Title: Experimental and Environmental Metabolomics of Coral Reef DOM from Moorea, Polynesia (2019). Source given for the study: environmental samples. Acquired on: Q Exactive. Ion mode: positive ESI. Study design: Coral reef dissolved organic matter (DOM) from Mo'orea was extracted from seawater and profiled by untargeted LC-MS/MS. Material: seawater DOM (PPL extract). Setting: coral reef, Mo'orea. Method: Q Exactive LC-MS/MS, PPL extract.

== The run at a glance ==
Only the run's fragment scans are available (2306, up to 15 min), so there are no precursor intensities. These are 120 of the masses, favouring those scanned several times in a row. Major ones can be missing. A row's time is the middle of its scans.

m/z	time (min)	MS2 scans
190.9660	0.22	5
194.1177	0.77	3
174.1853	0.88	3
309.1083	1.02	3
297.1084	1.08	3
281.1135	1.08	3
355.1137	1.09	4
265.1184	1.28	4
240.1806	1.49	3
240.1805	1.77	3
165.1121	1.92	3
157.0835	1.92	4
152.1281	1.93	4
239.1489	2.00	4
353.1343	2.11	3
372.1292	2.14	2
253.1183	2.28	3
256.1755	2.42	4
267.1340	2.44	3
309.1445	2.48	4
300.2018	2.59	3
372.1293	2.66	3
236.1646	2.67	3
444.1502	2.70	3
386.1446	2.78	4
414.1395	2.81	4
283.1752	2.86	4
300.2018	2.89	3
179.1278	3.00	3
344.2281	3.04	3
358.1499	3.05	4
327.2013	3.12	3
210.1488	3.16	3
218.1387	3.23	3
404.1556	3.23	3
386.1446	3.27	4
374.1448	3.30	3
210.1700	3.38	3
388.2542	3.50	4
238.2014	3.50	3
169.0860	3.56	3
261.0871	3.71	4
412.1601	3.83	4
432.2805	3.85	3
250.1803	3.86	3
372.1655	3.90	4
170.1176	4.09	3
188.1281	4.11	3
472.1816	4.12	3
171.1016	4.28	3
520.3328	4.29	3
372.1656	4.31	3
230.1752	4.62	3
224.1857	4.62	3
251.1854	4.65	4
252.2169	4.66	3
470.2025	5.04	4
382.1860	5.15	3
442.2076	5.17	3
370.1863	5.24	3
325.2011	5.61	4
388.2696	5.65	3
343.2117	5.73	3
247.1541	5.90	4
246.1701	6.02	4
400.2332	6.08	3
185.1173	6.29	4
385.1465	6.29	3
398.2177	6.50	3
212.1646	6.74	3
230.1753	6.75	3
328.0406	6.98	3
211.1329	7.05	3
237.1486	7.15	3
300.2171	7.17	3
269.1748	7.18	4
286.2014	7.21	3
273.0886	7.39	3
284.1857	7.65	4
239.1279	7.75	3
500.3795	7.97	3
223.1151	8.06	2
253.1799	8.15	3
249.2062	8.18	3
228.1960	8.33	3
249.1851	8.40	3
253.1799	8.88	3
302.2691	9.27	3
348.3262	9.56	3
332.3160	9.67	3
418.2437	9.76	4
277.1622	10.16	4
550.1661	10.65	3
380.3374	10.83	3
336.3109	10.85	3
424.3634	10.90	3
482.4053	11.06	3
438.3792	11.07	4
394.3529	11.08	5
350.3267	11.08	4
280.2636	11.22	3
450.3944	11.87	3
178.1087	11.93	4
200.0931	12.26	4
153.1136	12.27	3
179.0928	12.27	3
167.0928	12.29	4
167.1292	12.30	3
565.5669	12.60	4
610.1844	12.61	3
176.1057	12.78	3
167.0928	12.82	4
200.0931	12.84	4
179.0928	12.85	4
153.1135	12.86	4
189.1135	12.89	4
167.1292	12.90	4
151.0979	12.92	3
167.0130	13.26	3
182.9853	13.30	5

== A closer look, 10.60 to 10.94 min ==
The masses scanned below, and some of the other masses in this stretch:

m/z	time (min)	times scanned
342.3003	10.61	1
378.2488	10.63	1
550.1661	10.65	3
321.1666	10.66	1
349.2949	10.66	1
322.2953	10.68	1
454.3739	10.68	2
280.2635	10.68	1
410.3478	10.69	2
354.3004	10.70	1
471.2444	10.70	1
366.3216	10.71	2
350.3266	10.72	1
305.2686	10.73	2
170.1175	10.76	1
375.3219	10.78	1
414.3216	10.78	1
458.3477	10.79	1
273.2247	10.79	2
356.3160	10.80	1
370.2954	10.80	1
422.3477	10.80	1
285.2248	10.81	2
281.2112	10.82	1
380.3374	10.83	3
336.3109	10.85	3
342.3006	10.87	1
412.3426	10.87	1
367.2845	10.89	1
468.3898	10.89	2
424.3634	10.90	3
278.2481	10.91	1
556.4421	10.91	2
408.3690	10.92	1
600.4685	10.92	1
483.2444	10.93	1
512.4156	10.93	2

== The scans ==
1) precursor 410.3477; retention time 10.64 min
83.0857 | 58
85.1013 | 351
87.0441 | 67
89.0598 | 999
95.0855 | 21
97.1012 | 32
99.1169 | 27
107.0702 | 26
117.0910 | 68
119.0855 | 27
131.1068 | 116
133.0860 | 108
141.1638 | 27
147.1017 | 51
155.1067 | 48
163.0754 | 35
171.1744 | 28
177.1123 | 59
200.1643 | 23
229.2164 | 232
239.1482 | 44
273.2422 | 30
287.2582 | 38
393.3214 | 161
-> [M+NH4]+ of C21H44O6; a weak lead is 2-[2-[2-[2-(2-undecoxyethoxy)ethoxy]ethoxy]ethoxy]ethanol, CCCCCCCCCCCOCCOCCOCCOCCOCCO or something close to it.
Fragment ions:
  393.3214 = C21H45O6+ (loss of NH3)
  239.1482 = C10H23O6+ (loss of C11H25N)
  155.1067 = C9H15O2+
  147.1017 = C7H15O3+
  131.1068 = C7H15O2+
  117.0910 = C6H13O2+
  87.0441 = C4H7O2+
  85.1013 = C6H13+
  83.0857 = C6H11+

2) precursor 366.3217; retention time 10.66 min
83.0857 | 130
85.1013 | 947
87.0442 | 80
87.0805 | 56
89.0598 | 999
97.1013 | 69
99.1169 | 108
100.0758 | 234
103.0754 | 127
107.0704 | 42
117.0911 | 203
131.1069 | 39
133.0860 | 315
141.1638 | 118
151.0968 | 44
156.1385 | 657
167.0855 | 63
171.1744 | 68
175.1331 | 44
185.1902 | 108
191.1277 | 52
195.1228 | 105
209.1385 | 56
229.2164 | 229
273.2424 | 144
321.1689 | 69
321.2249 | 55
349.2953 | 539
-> Neutral losses: NH3 to 349.2953. By mass alone: 156.1385 C9H18NO+, 141.1638 C10H21+, 133.0860 C6H13O3+, 117.0911 C6H13O2+, 103.0754 C5H11O2+, 100.0758 C5H10NO+, 99.1169 C7H15+, 97.1013 C7H13+, 89.0598 C4H9O2+, 87.0805 C5H11O+, 87.0442 C4H7O2+, 85.1013 C6H13+, 83.0857 C6H11+. Possible markers: 133.0860 (polyethylene glycol unit), 89.0598 (polyethylene glycol unit).

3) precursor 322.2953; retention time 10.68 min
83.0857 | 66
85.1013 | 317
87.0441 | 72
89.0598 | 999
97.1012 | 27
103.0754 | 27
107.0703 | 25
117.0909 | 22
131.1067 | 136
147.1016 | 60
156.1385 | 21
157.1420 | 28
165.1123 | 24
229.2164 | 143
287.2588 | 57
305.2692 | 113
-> Ion C17H40NO4+, likely [M+NH4]+ of C17H36O4; structure open.
Chance of each structure for C17H36O4 [M+NH4]+:
  CCCCCCCCCCOCCOCCOCC(C)O (in silico) 0.16
  other 0.84
Fragment ions:
  305.2692 = C17H37O4+ (loss of NH3)
  287.2588 = C17H35O3+ (loss of H2O + NH3)
  229.2164 = C14H29O2+
  147.1016 = C7H15O3+
  131.1067 = C7H15O2+
  87.0441 = C4H7O2+
  85.1013 = C6H13+
  83.0857 = C6H11+

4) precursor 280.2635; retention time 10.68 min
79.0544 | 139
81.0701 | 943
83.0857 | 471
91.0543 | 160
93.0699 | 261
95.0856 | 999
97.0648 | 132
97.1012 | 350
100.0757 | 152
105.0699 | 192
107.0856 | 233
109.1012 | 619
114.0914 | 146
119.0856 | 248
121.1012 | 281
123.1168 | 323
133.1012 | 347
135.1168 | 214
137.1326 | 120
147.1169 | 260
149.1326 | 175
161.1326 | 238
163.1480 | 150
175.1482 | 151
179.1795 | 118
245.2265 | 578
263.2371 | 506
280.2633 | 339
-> Ion formula C18H34NO+; adduct and structure open.
Fragment ions:
  280.2633 = C18H34NO+ (precursor)
  263.2371 = C18H31O+ (loss of NH3)
  245.2265 = C18H29+ (loss of H2O + NH3)
  179.1795 = C13H23+ (loss of C5H11NO)
  163.1480 = C12H19+ (loss of C6H15NO)
  149.1326 = C11H17+ (loss of C7H17NO)
  147.1169 = C11H15+
  137.1326 = C10H17+ (loss of C8H17NO)
  135.1168 = C10H15+ (loss of C8H19NO)
  133.1012 = C10H13+
  123.1168 = C9H15+ (loss of C9H19NO)
  121.1012 = C9H13+ (loss of C9H21NO)
  119.0856 = C9H11+
  114.0914 = C6H12NO+ (loss of C12H22)
  109.1012 = C8H13+ (loss of C10H21NO)
  107.0856 = C8H11+ (loss of C10H23NO)
  105.0699 = C8H9+
  100.0757 = C5H10NO+ (loss of C13H24)
  97.1012 = C7H13+ (loss of C11H21NO)
  97.0648 = C6H9O+ (loss of C12H25N)
  95.0856 = C7H11+ (loss of C11H23NO)
  93.0699 = C7H9+ (loss of C11H25NO)
  91.0543 = C7H7+
  83.0857 = C6H11+ (loss of C12H23NO)
  81.0701 = C6H9+ (loss of C12H25NO)
  79.0544 = C6H7+

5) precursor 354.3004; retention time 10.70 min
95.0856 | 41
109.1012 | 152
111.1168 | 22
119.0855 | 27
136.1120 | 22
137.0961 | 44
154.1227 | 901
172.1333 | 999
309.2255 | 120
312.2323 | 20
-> [M+H]+ of C21H39NO3; a weak lead is 2-[1-[(dodecanoylamino)methyl]cyclohexyl]acetic acid, CCCCCCCCCCCC(=O)NCC1(CC(=O)O)CCCCC1 or something close to it.
Fragment ions:
  172.1333 = C9H18NO2+ (loss of C12H22O)
  154.1227 = C9H16NO+
  137.0961 = C9H13O+
  109.1012 = C8H13+
  95.0856 = C7H11+

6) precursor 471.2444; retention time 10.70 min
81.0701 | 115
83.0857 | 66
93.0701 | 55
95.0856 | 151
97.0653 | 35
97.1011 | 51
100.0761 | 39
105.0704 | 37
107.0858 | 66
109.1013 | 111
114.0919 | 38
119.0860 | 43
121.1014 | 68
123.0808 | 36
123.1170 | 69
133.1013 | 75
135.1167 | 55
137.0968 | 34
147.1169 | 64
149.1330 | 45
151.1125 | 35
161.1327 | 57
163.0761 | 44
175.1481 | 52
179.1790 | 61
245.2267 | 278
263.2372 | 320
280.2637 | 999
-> By mass alone: 161.1327 C12H17+, 147.1169 C11H15+, 135.1167 C10H15+, 133.1013 C10H13+, 123.1170 C9H15+, 121.1014 C9H13+, 109.1013 C8H13+, 107.0858 C8H11+, 97.1011 C7H13+, 95.0856 C7H11+, 93.0701 C7H9+, 83.0857 C6H11+, 81.0701 C6H9+. Ranked ion formulas (unconfirmed): C21H35N4O8+ 0.13.

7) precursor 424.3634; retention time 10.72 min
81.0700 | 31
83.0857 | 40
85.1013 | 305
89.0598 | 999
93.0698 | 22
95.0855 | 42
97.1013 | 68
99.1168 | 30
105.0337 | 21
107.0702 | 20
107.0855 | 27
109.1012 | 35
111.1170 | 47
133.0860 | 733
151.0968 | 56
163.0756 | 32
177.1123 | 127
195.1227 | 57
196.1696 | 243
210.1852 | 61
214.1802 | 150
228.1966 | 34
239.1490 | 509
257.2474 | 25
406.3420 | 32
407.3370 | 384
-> Ion formula C22H50NO6+; adduct and structure open.
Fragment ions:
  407.3370 = C22H47O6+ (loss of NH3)
  239.1490 = C10H23O6+ (loss of C12H27N)
  214.1802 = C12H24NO2+
  210.1852 = C13H24NO+
  196.1696 = C12H22NO+
  195.1227 = C8H19O5+
  151.0968 = C6H15O4+
  111.1170 = C8H15+
  97.1013 = C7H13+
  95.0855 = C7H11+
  85.1013 = C6H13+

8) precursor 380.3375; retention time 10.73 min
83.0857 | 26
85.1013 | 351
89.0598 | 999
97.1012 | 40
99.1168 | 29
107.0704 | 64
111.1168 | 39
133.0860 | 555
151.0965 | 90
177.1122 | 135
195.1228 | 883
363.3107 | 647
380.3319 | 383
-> Likely 3,6,9,12-Tetraoxatetracosan-1-ol, CCCCCCCCCCCCOCCOCCOCCOCCO or a close isomer (C20H42O5, [M+NH4]+). Likely class: Organooxygen compounds.
Fragment ions:
  363.3107 = C20H43O5+ (loss of NH3)
  195.1228 = C8H19O5+ (loss of C12H27N)
  151.0965 = C6H15O4+
  107.0704 = C4H11O3+
  97.1012 = C7H13+
  85.1013 = C6H13+

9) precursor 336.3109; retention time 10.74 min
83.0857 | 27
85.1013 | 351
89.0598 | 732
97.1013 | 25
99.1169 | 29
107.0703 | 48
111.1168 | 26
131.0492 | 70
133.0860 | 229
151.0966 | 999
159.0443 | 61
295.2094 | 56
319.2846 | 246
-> Likely Triethylene Glycol Monododecyl Ether, CCCCCCCCCCCCOCCOCCOCCO or a close isomer (C18H38O4, [M+NH4]+). Likely class: Organooxygen compounds.
Fragment ions:
  319.2846 = C18H39O4+ (loss of NH3)
  151.0966 = C6H15O4+ (loss of C12H27N)
  107.0703 = C4H11O3+
  85.1013 = C6H13+

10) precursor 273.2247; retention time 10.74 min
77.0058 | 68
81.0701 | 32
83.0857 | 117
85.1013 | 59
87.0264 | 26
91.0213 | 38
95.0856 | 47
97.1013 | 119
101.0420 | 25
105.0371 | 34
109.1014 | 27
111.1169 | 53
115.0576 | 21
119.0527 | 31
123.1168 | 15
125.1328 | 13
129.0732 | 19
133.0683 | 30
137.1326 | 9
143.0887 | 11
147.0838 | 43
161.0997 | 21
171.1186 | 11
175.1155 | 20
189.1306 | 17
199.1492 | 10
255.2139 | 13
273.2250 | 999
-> Ion C16H33OS+, likely [M+H]+ of C16H32OS; structure open.
Fragment ions:
  273.2250 = C16H33OS+ (precursor)
  255.2139 = C16H31S+ (loss of H2O)
  189.1306 = C10H21OS+ (loss of C6H12)
  175.1155 = C9H19OS+ (loss of C7H14)
  161.0997 = C8H17OS+ (loss of C8H16)
  147.0838 = C7H15OS+ (loss of C9H18)
  143.0887 = C8H15S+ (loss of C8H18O)
  137.1326 = C10H17+
  133.0683 = C6H13OS+ (loss of C10H20)
  129.0732 = C7H13S+ (loss of C9H20O)
  125.1328 = C9H17+ (loss of C7H16OS)
  123.1168 = C9H15+
  119.0527 = C5H11OS+ (loss of C11H22)
  115.0576 = C6H11S+ (loss of C10H22O)
  111.1169 = C8H15+ (loss of C8H18OS)
  109.1014 = C8H13+
  105.0371 = C4H9OS+ (loss of C12H24)
  101.0420 = C5H9S+ (loss of C11H24O)
  97.1013 = C7H13+ (loss of C9H20OS)
  95.0856 = C7H11+
  91.0213 = C3H7OS+ (loss of C13H26)
  87.0264 = C4H7S+ (loss of C12H26O)
  85.1013 = C6H13+ (loss of C10H20OS)
  83.0857 = C6H11+ (loss of C10H22OS)
  81.0701 = C6H9+
  77.0058 = C2H5OS+ (loss of C14H28)

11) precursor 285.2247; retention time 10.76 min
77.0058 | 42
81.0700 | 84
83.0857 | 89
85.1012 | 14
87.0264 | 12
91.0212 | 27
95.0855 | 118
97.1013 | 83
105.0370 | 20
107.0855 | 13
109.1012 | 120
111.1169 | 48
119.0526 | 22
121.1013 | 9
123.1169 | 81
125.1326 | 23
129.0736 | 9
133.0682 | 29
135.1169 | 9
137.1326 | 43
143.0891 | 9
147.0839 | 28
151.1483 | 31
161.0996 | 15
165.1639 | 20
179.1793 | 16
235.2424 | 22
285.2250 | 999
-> Ion C17H33OS+, likely [M+H]+ of C17H32OS; structure open.
Fragment ions:
  285.2250 = C17H33OS+ (precursor)
  235.2424 = C17H31+ (loss of H2OS)
  179.1793 = C13H23+ (loss of C4H10OS)
  165.1639 = C12H21+ (loss of C5H12OS)
  161.0996 = C8H17OS+ (loss of C9H16)
  151.1483 = C11H19+ (loss of C6H14OS)
  147.0839 = C7H15OS+ (loss of C10H18)
  143.0891 = C8H15S+ (loss of C9H18O)
  137.1326 = C10H17+ (loss of C7H16OS)
  135.1169 = C10H15+
  133.0682 = C6H13OS+ (loss of C11H20)
  129.0736 = C7H13S+ (loss of C10H20O)
  125.1326 = C9H17+ (loss of C8H16OS)
  123.1169 = C9H15+ (loss of C8H18OS)
  121.1013 = C9H13+
  119.0526 = C5H11OS+ (loss of C12H22)
  111.1169 = C8H15+ (loss of C9H18OS)
  109.1012 = C8H13+ (loss of C9H20OS)
  107.0855 = C8H11+
  105.0370 = C4H9OS+ (loss of C13H24)
  97.1013 = C7H13+ (loss of C10H20OS)
  95.0855 = C7H11+ (loss of C10H22OS)
  91.0212 = C3H7OS+ (loss of C14H26)
  87.0264 = C4H7S+ (loss of C13H26O)
  85.1012 = C6H13+
  83.0857 = C6H11+
  81.0700 = C6H9+
  77.0058 = C2H5OS+

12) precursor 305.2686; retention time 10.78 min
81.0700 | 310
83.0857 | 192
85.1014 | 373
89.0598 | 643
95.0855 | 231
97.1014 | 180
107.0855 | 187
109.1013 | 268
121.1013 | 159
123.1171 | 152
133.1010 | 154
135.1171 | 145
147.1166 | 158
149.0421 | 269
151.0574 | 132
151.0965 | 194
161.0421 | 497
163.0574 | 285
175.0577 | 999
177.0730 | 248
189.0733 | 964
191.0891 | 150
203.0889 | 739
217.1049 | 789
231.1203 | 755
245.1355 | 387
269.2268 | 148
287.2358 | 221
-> Elutes with scan 3, and the two masses fit one molecule, C17H36O4, as [M+NH4]+ there and [M+H]+ here. The ion is then C17H37O4+.

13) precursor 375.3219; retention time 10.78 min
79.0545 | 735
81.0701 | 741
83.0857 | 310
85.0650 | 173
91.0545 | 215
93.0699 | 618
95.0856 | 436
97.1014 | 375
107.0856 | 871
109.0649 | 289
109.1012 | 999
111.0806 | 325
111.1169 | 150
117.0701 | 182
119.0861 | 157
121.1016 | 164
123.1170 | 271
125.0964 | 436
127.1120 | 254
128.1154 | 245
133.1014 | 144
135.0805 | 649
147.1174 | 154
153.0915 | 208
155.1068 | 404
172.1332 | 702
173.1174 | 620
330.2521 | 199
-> Best ion formula, uncertain: C20H43N2O4+. Another ion of the same compound would help confirm this.
Fragment ions:
  173.1174 = C9H17O3+
  172.1332 = C9H18NO2+
  155.1068 = C9H15O2+
  153.0915 = C9H13O2+
  147.1174 = C11H15+
  135.0805 = C9H11O+
  133.1014 = C10H13+
  127.1120 = C8H15O+
  125.0964 = C8H13O+
  123.1170 = C9H15+
  121.1016 = C9H13+
  119.0861 = C9H11+
  117.0701 = C9H9+
  111.1169 = C8H15+
  111.0806 = C7H11O+
  109.1012 = C8H13+
  109.0649 = C7H9O+
  107.0856 = C8H11+
  97.1014 = C7H13+
  95.0856 = C7H11+
  93.0699 = C7H9+
  91.0545 = C7H7+
  85.0650 = C5H9O+
  83.0857 = C6H11+
  81.0701 = C6H9+
  79.0545 = C6H7+

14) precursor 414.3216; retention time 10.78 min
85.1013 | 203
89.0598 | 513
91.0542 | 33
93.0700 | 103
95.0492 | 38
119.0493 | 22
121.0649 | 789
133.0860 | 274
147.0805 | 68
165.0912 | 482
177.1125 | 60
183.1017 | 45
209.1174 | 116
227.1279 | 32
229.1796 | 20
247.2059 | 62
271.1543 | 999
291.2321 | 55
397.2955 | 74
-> Ion C23H44NO5+, likely [M+NH4]+ of C23H40O5; structure open.
Fragment ions:
  397.2955 = C23H41O5+ (loss of NH3)
  271.1543 = C14H23O5+ (loss of C9H21N)
  209.1174 = C12H17O3+
  183.1017 = C10H15O3+
  165.0912 = C10H13O2+
  147.0805 = C10H11O+
  121.0649 = C8H9O+
  93.0700 = C7H9+
  85.1013 = C6H13+

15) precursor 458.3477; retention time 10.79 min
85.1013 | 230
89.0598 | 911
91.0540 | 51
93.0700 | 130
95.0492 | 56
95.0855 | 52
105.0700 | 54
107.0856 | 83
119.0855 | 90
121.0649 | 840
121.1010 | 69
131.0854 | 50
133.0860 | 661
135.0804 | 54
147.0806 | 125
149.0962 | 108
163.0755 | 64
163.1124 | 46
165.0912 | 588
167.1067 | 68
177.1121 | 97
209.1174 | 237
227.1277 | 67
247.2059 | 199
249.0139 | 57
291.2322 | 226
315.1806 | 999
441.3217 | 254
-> Ion C25H48NO6+, likely [M+NH4]+ of C25H44O6; structure open.
Chance of each structure for C25H44O6 [M+NH4]+:
  CCCCCCC(C)(C)c1ccc(OCCOCCOCCOCCOCCO)cc1 0.28
  CCCCCCCCCc1ccc(OCCOCCOCCOCCOCCO)cc1 0.14
  other 0.58
Fragment ions:
  441.3217 = C25H45O6+ (loss of NH3)
  315.1806 = C16H27O6+ (loss of C9H21N)
  247.2059 = C17H27O+
  227.1277 = C12H19O4+
  209.1174 = C12H17O3+
  167.1067 = C10H15O2+
  165.0912 = C10H13O2+
  163.1124 = C11H15O+
  163.0755 = C10H11O2+
  149.0962 = C10H13O+
  147.0806 = C10H11O+
  135.0804 = C9H11O+
  131.0854 = C10H11+
  121.1010 = C9H13+
  121.0649 = C8H9O+
  119.0855 = C9H11+
  107.0856 = C8H11+
  105.0700 = C8H9+
  95.0855 = C7H11+
  95.0492 = C6H7O+
  93.0700 = C7H9+
  91.0540 = C7H7+
  85.1013 = C6H13+

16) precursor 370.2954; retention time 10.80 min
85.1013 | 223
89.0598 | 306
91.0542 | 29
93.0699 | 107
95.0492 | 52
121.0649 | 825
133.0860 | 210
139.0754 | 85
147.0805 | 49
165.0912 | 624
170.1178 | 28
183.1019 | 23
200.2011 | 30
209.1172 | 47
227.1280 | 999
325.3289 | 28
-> Ion C21H40NO4+, likely [M+NH4]+ of C21H36O4; structure open.
Chance of each structure for C21H36O4 [M+NH4]+:
  CCCCCCC(C)(C)c1ccc(OCCOCCOCCO)cc1 0.29
  other 0.71
Fragment ions:
  227.1280 = C12H19O4+ (loss of C9H21N)
  165.0912 = C10H13O2+
  147.0805 = C10H11O+
  139.0754 = C8H11O2+
  121.0649 = C8H9O+
  95.0492 = C6H7O+
  93.0699 = C7H9+
  85.1013 = C6H13+

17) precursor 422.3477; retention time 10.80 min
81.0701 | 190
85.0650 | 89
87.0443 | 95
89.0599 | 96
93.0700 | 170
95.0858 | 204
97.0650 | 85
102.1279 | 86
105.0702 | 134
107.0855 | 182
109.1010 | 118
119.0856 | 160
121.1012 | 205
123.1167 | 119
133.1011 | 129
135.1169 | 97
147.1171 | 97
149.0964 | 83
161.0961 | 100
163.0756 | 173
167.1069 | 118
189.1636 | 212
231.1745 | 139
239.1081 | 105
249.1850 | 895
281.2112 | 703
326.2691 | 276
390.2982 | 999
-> Best ion formula, uncertain: C22H48NO6+. This scan alone may not settle the call.
Fragment ions:
  326.2691 = C19H36NO3+
  231.1745 = C16H23O+
  189.1636 = C14H21+
  167.1069 = C10H15O2+
  163.0756 = C10H11O2+
  161.0961 = C11H13O+
  149.0964 = C10H13O+
  147.1171 = C11H15+
  135.1169 = C10H15+
  133.1011 = C10H13+
  123.1167 = C9H15+
  121.1012 = C9H13+
  119.0856 = C9H11+
  109.1010 = C8H13+
  107.0855 = C8H11+
  105.0702 = C8H9+
  102.1279 = C6H16N+
  97.0650 = C6H9O+
  95.0858 = C7H11+
  93.0700 = C7H9+
  87.0443 = C4H7O2+
  85.0650 = C5H9O+
  81.0701 = C6H9+

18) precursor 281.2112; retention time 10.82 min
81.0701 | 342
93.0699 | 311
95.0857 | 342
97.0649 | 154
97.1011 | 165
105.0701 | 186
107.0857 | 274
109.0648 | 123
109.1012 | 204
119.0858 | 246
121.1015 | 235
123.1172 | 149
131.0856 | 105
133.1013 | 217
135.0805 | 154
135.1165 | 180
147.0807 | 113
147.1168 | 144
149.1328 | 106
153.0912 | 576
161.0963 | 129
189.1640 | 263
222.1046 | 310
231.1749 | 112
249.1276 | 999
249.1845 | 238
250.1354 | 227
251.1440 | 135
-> Ion formula C17H29O3+; adduct and structure open.
Fragment ions:
  249.1845 = C16H25O2+ (loss of CH4O)
  231.1749 = C16H23O+
  189.1640 = C14H21+ (loss of C3H8O3)
  153.0912 = C9H13O2+ (loss of C8H16O)
  149.1328 = C11H17+ (loss of C6H12O3)
  147.1168 = C11H15+ (loss of C6H14O3)
  147.0807 = C10H11O+
  135.1165 = C10H15+ (loss of C7H14O3)
  135.0805 = C9H11O+ (loss of C8H18O2)
  133.1013 = C10H13+ (loss of C7H16O3)
  131.0856 = C10H11+
  123.1172 = C9H15+ (loss of C8H14O3)
  121.1015 = C9H13+ (loss of C8H16O3)
  119.0858 = C9H11+ (loss of C8H18O3)
  109.1012 = C8H13+ (loss of C9H16O3)
  109.0648 = C7H9O+ (loss of C10H20O2)
  107.0857 = C8H11+ (loss of C9H18O3)
  105.0701 = C8H9+ (loss of C9H20O3)
  97.1011 = C7H13+ (loss of C10H16O3)
  97.0649 = C6H9O+ (loss of C11H20O2)
  95.0857 = C7H11+ (loss of C10H18O3)
  93.0699 = C7H9+ (loss of C10H20O3)
  81.0701 = C6H9+

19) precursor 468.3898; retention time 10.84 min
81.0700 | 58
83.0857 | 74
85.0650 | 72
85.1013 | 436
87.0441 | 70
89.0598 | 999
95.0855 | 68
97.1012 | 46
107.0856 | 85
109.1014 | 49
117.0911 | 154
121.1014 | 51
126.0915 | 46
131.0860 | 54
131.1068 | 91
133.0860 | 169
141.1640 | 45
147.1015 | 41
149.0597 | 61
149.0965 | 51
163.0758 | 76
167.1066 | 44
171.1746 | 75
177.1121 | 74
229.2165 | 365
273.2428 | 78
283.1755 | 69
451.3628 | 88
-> Ion C24H54NO7+, likely [M+NH4]+ of C24H50O7; structure open.
Fragment ions:
  451.3628 = C24H51O7+ (loss of NH3)
  283.1755 = C12H27O7+ (loss of C12H27N)
  229.2165 = C14H29O2+
  171.1746 = C11H23O+
  167.1066 = C10H15O2+
  163.0758 = C10H11O2+
  149.0965 = C10H13O+
  149.0597 = C9H9O2+
  147.1015 = C7H15O3+
  141.1640 = C10H21+
  131.1068 = C7H15O2+
  131.0860 = C10H11+
  121.1014 = C9H13+
  117.0911 = C6H13O2+
  109.1014 = C8H13+
  107.0856 = C8H11+
  97.1012 = C7H13+
  95.0855 = C7H11+
  87.0441 = C4H7O2+
  85.1013 = C6H13+
  85.0650 = C5H9O+
  83.0857 = C6H11+
  81.0700 = C6H9+

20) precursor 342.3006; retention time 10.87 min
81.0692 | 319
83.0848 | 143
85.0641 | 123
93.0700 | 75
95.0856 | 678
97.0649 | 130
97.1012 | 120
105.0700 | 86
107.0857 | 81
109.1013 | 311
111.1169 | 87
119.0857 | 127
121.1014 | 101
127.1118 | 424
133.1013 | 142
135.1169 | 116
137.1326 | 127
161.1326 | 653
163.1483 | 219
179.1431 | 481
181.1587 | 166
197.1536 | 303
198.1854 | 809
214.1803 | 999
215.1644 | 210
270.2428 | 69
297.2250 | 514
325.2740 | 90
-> Ion formula C20H40NO3+; adduct and structure open.
Fragment ions:
  325.2740 = C20H37O3+ (loss of NH3)
  270.2428 = C16H32NO2+ (loss of C4H8O)
  215.1644 = C12H23O3+ (loss of C8H17N)
  214.1803 = C12H24NO2+ (loss of C8H16O)
  198.1854 = C12H24NO+ (loss of C8H16O2)
  197.1536 = C12H21O2+ (loss of C8H19NO)
  181.1587 = C12H21O+ (loss of C8H19NO2)
  179.1431 = C12H19O+
  163.1483 = C12H19+
  161.1326 = C12H17+
  137.1326 = C10H17+
  135.1169 = C10H15+
  133.1013 = C10H13+
  127.1118 = C8H15O+
  121.1014 = C9H13+
  119.0857 = C9H11+
  111.1169 = C8H15+
  109.1013 = C8H13+
  107.0857 = C8H11+
  105.0700 = C8H9+
  97.1012 = C7H13+
  97.0649 = C6H9O+
  95.0856 = C7H11+
  93.0700 = C7H9+
  85.0641 = C5H9O+
  83.0848 = C6H11+
  81.0692 = C6H9+

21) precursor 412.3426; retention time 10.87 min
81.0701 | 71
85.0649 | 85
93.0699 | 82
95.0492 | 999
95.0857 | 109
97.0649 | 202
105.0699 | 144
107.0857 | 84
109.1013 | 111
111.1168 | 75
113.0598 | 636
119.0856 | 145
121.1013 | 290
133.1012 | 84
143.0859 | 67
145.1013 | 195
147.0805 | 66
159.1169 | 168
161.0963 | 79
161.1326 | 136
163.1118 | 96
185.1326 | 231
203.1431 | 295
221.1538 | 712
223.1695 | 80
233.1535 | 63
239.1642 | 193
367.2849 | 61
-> Ion C24H46NO4+, likely [M+NH4]+ of C24H42O4; structure open.
Fragment ions:
  367.2849 = C22H39O4+ (loss of C2H7N)
  239.1642 = C14H23O3+ (loss of C10H23NO)
  223.1695 = C14H23O2+ (loss of C10H23NO2)
  221.1538 = C14H21O2+
  203.1431 = C14H19O+
  185.1326 = C14H17+
  163.1118 = C11H15O+
  161.1326 = C12H17+
  161.0963 = C11H13O+
  159.1169 = C12H15+
  147.0805 = C10H11O+
  145.1013 = C11H13+
  143.0859 = C11H11+
  133.1012 = C10H13+
  121.1013 = C9H13+
  119.0856 = C9H11+
  113.0598 = C6H9O2+
  111.1168 = C8H15+
  109.1013 = C8H13+
  107.0857 = C8H11+
  105.0699 = C8H9+
  97.0649 = C6H9O+
  95.0857 = C7H11+
  95.0492 = C6H7O+
  93.0699 = C7H9+
  85.0649 = C5H9O+
  81.0701 = C6H9+

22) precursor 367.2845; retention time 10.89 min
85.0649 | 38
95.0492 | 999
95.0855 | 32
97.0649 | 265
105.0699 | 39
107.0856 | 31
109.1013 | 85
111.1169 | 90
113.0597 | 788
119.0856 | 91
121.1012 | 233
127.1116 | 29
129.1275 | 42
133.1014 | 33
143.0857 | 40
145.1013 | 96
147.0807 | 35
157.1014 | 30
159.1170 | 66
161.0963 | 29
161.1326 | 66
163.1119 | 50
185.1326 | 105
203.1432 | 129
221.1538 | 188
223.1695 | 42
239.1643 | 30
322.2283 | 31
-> Ion formula C22H39O4+; adduct and structure open.
Fragment ions:
  223.1695 = C14H23O2+ (loss of C8H16O2)
  221.1538 = C14H21O2+ (loss of C8H18O2)
  185.1326 = C14H17+
  163.1119 = C11H15O+
  161.1326 = C12H17+
  159.1170 = C12H15+
  145.1013 = C11H13+
  143.0857 = C11H11+
  129.1275 = C8H17O+
  121.1012 = C9H13+
  119.0856 = C9H11+
  113.0597 = C6H9O2+
  111.1169 = C8H15+
  109.1013 = C8H13+
  97.0649 = C6H9O+
  95.0492 = C6H7O+

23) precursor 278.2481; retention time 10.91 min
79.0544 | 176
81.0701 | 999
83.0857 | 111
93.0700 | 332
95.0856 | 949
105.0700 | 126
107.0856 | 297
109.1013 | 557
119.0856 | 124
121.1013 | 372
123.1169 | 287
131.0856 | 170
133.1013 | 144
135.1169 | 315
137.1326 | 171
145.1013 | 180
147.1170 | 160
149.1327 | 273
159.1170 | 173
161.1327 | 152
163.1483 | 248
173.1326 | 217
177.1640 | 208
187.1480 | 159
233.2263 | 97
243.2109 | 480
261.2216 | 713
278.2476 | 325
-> Ion formula C18H32NO+; adduct and structure open.
Fragment ions:
  278.2476 = C18H32NO+ (precursor)
  261.2216 = C18H29O+ (loss of NH3)
  243.2109 = C18H27+ (loss of H2O + NH3)
  233.2263 = C17H29+ (loss of CH3NO)
  177.1640 = C13H21+ (loss of C5H11NO)
  163.1483 = C12H19+ (loss of C6H13NO)
  161.1327 = C12H17+ (loss of C6H15NO)
  149.1327 = C11H17+ (loss of C7H15NO)
  147.1170 = C11H15+ (loss of C7H17NO)
  145.1013 = C11H13+
  137.1326 = C10H17+ (loss of C8H15NO)
  135.1169 = C10H15+ (loss of C8H17NO)
  133.1013 = C10H13+ (loss of C8H19NO)
  131.0856 = C10H11+
  123.1169 = C9H15+ (loss of C9H17NO)
  121.1013 = C9H13+ (loss of C9H19NO)
  119.0856 = C9H11+ (loss of C9H21NO)
  109.1013 = C8H13+ (loss of C10H19NO)
  107.0856 = C8H11+ (loss of C10H21NO)
  105.0700 = C8H9+ (loss of C10H23NO)
  95.0856 = C7H11+ (loss of C11H21NO)
  93.0700 = C7H9+ (loss of C11H23NO)
  83.0857 = C6H11+ (loss of C12H21NO)
  81.0701 = C6H9+ (loss of C12H23NO)
  79.0544 = C6H7+ (loss of C12H25NO)

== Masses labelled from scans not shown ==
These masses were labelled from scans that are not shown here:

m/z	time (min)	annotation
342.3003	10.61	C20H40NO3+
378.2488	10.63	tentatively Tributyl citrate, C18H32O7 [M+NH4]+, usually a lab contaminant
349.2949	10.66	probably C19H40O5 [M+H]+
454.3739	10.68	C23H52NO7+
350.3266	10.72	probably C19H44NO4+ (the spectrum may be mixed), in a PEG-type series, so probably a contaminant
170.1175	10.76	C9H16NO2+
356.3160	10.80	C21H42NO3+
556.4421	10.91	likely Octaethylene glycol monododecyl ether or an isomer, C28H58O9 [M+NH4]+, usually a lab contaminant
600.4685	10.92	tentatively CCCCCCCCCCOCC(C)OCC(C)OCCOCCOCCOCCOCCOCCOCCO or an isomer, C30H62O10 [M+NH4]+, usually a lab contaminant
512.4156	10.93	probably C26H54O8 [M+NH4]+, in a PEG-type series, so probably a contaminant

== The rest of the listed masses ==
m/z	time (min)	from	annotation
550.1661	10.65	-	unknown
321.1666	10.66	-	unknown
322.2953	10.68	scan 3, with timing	probably [M+NH4]+ of the molecule that gives 305.2686 (C17H36O4)
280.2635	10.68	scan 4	C18H34NO+
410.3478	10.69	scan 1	tentatively 2-[2-[2-[2-(2-undecoxyethoxy)ethoxy]ethoxy]ethoxy]ethanol or an isomer, C21H44O6 [M+NH4]+, usually a lab contaminant
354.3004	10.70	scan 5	tentatively 2-[1-[(dodecanoylamino)methyl]cyclohexyl]acetic acid or an isomer, C21H39NO3 [M+H]+
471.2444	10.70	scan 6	unknown
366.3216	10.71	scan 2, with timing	probably [M+NH4]+ of the molecule that gives 349.2949 (C19H40O5)
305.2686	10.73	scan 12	probably C17H36O4 [M+H]+
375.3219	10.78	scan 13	tentatively C20H43N2O4+
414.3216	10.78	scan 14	probably C23H40O5 [M+NH4]+
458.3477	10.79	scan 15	probably C25H44O6 [M+NH4]+
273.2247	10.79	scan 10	probably C16H32OS [M+H]+
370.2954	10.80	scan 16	probably C21H36O4 [M+NH4]+
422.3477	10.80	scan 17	tentatively C22H48NO6+
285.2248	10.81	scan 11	probably C17H32OS [M+H]+
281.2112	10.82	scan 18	C17H29O3+
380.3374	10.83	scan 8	likely 3,6,9,12-Tetraoxatetracosan-1-ol or an isomer, C20H42O5 [M+NH4]+, usually a lab contaminant
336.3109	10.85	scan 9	likely Triethylene Glycol Monododecyl Ether or an isomer, C18H38O4 [M+NH4]+, usually a lab contaminant
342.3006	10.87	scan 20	C20H40NO3+
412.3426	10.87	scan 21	probably C24H42O4 [M+NH4]+
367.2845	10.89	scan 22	C22H39O4+
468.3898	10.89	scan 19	probably C24H50O7 [M+NH4]+, in a PEG-type series, so probably a contaminant
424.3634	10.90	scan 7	C22H50NO6+, in a PEG-type series, so probably a contaminant
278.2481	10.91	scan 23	C18H32NO+
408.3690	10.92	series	probably an ethoxylated polymer, one of a series with steps of C2H4O
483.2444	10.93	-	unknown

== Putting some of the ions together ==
- At 10.66 min, 2 masses probably come from one molecule, C19H40O5: 349.2949 [M+H]+ and 366.3216 [M+NH4]+.
- At 10.73 min, 2 masses probably come from one molecule, C17H36O4: 305.2686 [M+H]+ and 322.2953 [M+NH4]+.